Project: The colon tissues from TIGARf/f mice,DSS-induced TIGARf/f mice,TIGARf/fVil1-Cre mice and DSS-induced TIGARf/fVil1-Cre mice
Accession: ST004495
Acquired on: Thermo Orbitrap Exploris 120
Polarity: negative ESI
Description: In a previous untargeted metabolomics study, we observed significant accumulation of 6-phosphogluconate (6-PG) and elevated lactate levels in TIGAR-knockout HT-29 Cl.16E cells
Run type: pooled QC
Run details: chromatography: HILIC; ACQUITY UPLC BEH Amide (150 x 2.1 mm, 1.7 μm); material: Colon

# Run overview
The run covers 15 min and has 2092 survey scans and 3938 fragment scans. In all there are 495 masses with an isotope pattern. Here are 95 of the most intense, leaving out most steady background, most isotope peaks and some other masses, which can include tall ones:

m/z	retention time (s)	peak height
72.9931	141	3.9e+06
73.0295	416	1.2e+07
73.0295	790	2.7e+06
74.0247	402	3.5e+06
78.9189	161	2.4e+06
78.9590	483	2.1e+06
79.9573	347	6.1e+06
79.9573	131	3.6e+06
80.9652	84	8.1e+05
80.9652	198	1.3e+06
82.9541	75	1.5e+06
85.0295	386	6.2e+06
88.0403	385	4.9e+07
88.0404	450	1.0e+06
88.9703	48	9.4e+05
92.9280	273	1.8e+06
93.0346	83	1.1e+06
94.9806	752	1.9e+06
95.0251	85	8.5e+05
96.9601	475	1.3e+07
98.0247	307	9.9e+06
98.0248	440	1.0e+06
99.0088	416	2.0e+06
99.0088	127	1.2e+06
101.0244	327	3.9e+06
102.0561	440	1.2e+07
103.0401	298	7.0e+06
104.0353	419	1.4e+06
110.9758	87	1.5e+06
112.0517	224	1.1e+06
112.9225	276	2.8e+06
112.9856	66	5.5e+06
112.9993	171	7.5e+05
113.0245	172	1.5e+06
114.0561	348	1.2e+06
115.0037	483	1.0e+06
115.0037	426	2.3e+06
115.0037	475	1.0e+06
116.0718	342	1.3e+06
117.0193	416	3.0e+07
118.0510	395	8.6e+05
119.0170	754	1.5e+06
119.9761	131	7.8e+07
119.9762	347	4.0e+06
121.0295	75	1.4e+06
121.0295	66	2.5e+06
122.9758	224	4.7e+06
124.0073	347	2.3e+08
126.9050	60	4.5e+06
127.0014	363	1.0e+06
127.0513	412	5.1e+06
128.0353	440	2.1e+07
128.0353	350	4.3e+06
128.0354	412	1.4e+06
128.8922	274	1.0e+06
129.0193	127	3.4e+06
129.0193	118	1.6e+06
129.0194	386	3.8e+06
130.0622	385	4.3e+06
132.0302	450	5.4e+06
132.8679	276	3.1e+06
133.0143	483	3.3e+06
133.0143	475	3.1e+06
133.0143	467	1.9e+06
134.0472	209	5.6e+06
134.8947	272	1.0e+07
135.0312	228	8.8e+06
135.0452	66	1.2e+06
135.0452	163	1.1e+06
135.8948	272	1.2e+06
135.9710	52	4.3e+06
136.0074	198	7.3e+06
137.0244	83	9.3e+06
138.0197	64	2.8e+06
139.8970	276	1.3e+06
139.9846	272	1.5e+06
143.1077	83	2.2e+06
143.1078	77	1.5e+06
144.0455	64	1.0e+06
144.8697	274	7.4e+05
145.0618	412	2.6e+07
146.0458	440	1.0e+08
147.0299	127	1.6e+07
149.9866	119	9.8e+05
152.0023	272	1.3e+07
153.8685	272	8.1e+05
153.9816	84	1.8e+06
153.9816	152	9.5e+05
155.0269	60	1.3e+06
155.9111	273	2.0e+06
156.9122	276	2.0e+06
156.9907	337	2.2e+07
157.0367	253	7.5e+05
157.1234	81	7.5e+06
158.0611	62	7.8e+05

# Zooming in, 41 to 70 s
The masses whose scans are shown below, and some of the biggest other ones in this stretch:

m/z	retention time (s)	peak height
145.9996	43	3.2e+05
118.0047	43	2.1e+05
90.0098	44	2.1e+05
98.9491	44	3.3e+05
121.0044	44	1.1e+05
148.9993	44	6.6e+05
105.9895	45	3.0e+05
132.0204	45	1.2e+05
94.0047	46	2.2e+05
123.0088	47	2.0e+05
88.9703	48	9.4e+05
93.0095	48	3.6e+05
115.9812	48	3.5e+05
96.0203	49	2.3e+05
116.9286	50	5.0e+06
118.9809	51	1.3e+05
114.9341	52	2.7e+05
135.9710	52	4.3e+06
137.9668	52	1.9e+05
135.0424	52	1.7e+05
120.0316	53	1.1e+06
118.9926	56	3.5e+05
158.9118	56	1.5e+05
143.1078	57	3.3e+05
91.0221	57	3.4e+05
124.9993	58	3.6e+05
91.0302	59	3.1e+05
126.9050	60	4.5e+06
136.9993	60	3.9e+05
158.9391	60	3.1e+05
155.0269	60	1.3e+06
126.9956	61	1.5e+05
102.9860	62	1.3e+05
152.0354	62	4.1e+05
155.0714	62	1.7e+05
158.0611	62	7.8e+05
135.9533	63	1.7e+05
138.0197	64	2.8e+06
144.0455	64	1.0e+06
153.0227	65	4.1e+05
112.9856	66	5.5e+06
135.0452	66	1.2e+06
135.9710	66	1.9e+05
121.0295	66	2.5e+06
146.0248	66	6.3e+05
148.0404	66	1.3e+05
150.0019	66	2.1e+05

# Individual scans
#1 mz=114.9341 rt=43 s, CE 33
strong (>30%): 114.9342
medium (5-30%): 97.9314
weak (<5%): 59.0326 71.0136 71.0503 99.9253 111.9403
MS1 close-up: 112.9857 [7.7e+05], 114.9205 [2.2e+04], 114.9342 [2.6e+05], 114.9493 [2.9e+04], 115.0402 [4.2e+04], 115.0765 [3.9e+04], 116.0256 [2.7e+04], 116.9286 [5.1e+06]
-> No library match. Formula: undetermined.

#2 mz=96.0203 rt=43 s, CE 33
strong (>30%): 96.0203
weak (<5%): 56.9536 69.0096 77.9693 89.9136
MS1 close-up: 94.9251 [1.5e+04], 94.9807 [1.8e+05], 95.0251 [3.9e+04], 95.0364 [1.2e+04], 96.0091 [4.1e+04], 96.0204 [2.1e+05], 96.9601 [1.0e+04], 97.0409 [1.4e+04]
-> Likely formula C3H3N3O ([M-H]-, ion C3H2N3O-).

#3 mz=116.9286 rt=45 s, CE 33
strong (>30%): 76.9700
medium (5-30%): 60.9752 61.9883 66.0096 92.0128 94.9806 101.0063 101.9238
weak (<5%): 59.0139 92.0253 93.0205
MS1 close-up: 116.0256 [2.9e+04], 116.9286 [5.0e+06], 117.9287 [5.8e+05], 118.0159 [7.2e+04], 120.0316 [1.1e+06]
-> Likely inorganic or metal-containing ion. Estimated probability 0.80.

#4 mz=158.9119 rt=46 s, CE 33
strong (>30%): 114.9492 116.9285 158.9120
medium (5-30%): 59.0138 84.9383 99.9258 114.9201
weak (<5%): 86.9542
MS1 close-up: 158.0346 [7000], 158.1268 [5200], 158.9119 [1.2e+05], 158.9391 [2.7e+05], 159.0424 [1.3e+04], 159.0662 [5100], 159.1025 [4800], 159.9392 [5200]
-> Likely inorganic or metal-containing ion. Estimated probability 0.80. The spectrum may be mixed.

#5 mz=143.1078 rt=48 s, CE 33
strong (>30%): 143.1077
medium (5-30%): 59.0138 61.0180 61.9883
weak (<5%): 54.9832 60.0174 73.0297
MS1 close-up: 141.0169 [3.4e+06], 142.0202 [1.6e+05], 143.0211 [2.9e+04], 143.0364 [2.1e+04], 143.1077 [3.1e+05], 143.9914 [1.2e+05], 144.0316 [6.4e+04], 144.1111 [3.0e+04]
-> The ion is C8H15O2-.

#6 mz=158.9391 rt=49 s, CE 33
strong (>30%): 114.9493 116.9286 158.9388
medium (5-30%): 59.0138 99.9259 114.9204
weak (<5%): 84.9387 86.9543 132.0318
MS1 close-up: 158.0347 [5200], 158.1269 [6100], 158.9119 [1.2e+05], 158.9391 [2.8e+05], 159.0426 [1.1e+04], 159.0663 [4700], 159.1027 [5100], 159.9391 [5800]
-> Likely inorganic or metal-containing ion. Estimated probability 0.80.

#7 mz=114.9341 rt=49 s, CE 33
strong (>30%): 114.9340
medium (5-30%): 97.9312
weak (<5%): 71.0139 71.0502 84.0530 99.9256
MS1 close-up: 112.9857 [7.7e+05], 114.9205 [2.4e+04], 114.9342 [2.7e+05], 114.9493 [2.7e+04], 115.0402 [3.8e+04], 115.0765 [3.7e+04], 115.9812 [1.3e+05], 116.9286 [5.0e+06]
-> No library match. Formula: undetermined.

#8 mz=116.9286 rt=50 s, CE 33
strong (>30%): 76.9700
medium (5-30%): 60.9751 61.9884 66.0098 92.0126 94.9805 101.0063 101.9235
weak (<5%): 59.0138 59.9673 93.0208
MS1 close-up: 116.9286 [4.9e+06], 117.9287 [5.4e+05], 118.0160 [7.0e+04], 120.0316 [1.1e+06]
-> Likely inorganic or metal-containing ion. Estimated probability 0.80.

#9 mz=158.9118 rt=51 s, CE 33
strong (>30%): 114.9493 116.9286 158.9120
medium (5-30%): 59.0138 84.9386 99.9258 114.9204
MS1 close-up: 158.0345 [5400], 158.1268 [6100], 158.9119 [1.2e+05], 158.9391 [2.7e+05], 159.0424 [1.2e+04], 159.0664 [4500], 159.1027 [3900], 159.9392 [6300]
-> Likely inorganic or metal-containing ion. Estimated probability 0.80. The spectrum may be mixed.

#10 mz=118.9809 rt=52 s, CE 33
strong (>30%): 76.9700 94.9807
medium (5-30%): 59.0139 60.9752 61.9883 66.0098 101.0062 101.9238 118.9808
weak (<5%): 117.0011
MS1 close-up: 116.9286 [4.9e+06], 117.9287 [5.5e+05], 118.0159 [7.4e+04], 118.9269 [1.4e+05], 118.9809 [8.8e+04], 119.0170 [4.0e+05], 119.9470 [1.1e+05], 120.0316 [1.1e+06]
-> Best ion formula, uncertain: C3H3O3S-. Estimated probability 0.78. The spectrum may be mixed.

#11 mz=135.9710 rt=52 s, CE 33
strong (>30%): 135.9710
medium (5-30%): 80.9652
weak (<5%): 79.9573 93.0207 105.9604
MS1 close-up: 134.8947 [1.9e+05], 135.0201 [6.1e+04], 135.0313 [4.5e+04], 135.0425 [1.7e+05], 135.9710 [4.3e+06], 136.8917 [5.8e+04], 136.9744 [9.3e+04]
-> Assigned ions: 105.9604 CNO3S-, 80.9652 HO3S-. Likely formula C2H3NO4S ([M-H]-, ion C2H2NO4S-). Estimated probability 0.97.
Possible structures for C2H3NO4S [M-H]- (probability): isocyanatomethanesulfonic acid, O=C=NCS(=O)(=O)O (19%) | O=C1COS(=O)(=O)N1 (in silico) (5%) | something else (76%)

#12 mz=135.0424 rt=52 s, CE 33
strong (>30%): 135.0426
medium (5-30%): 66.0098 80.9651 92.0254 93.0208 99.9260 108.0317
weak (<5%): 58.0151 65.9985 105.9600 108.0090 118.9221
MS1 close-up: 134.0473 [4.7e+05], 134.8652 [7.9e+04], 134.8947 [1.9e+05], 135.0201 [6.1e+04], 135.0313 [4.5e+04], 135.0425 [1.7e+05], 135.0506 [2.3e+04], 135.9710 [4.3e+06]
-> Likely formula C4H4N6 ([M-H]-, ion C4H3N6-). Estimated probability 0.96.

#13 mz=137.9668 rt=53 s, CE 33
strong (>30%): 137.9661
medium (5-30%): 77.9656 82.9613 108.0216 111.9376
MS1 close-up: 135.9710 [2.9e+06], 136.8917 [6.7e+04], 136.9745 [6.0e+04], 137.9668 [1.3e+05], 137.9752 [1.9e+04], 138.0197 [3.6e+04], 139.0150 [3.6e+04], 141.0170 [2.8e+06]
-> Likely inorganic or metal-containing ion. Estimated probability 0.65. The spectrum may be mixed.

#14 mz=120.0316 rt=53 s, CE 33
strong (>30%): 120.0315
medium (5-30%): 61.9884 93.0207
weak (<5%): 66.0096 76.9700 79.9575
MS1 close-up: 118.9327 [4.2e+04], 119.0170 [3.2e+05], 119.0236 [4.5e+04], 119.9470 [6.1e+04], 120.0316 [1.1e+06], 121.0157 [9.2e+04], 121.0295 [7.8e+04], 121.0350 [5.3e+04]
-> The ion is C4H2N5-. Estimated probability 1.00.

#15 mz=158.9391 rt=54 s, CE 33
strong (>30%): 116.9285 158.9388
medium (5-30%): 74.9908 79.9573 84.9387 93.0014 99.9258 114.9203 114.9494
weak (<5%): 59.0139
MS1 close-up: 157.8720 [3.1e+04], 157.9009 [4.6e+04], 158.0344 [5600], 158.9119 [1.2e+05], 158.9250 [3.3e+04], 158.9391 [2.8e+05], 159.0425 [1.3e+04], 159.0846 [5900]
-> Likely inorganic or metal-containing ion. Estimated probability 0.80.

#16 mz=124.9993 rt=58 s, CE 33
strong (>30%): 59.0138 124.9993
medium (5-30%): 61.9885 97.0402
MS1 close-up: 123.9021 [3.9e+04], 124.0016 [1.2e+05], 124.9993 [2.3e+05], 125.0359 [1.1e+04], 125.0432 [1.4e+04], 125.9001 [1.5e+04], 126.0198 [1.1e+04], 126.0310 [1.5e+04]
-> Best ion formula, uncertain: C4HN2O3-.

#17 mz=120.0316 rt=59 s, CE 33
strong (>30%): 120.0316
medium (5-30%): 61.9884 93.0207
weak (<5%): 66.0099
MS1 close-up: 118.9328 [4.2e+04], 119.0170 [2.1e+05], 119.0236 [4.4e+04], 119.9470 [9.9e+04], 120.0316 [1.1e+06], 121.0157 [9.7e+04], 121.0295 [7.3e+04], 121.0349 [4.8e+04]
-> The ion is C4H2N5-. Estimated probability 1.00.

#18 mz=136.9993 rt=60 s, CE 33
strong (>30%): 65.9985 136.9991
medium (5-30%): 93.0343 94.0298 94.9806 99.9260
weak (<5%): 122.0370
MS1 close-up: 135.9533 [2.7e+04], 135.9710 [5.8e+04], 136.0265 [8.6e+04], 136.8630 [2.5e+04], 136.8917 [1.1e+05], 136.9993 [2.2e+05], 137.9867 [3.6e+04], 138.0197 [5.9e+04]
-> Likely formula C5H2N2O3 ([M-H]-, ion C5HN2O3-). Estimated probability 0.89. The spectrum may be mixed.

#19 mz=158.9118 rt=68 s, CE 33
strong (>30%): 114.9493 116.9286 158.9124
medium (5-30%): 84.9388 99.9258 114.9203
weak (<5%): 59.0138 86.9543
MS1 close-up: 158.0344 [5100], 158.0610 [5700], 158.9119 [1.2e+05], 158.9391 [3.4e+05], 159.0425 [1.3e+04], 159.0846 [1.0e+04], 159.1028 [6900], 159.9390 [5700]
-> Likely inorganic or metal-containing ion. Estimated probability 0.80. The spectrum may be mixed.

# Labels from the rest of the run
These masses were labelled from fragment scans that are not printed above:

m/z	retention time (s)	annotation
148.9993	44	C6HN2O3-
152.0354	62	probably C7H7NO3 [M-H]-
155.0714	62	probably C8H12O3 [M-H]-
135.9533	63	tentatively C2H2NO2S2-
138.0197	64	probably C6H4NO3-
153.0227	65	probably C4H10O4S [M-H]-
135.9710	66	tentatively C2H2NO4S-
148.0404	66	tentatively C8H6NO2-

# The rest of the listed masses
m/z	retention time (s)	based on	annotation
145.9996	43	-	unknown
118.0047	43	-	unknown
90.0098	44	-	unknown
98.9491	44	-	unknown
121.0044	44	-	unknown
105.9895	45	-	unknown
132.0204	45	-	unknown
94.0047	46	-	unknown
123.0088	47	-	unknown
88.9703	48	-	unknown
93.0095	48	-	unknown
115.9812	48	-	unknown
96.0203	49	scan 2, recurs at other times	probably C3H3N3O [M-H]- (perhaps background, or a peak's tail)
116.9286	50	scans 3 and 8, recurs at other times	probably an inorganic or metal-containing ion (perhaps background, or a peak's tail)
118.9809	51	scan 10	tentatively C3H3O3S- (the spectrum may be mixed)
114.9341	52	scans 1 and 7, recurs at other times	unknown (perhaps background, or a peak's tail)
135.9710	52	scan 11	probably C2H3NO4S [M-H]-
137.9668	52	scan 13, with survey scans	probably an isotope peak of 135.9710
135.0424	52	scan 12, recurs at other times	probably C4H4N6 [M-H]- (perhaps background, or a peak's tail)
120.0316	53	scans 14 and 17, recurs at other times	C4H2N5- (perhaps background, or a peak's tail)
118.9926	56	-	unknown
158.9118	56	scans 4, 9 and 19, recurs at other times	probably an inorganic or metal-containing ion (perhaps background, or a peak's tail)
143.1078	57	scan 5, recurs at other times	probably C8H15O2- (perhaps background, or a peak's tail)
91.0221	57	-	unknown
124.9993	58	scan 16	tentatively C4HN2O3-
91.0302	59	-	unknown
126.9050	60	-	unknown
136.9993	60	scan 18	probably C5H2N2O3 [M-H]- (the spectrum may be mixed)
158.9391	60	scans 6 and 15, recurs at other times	probably an inorganic or metal-containing ion (perhaps background, or a peak's tail)
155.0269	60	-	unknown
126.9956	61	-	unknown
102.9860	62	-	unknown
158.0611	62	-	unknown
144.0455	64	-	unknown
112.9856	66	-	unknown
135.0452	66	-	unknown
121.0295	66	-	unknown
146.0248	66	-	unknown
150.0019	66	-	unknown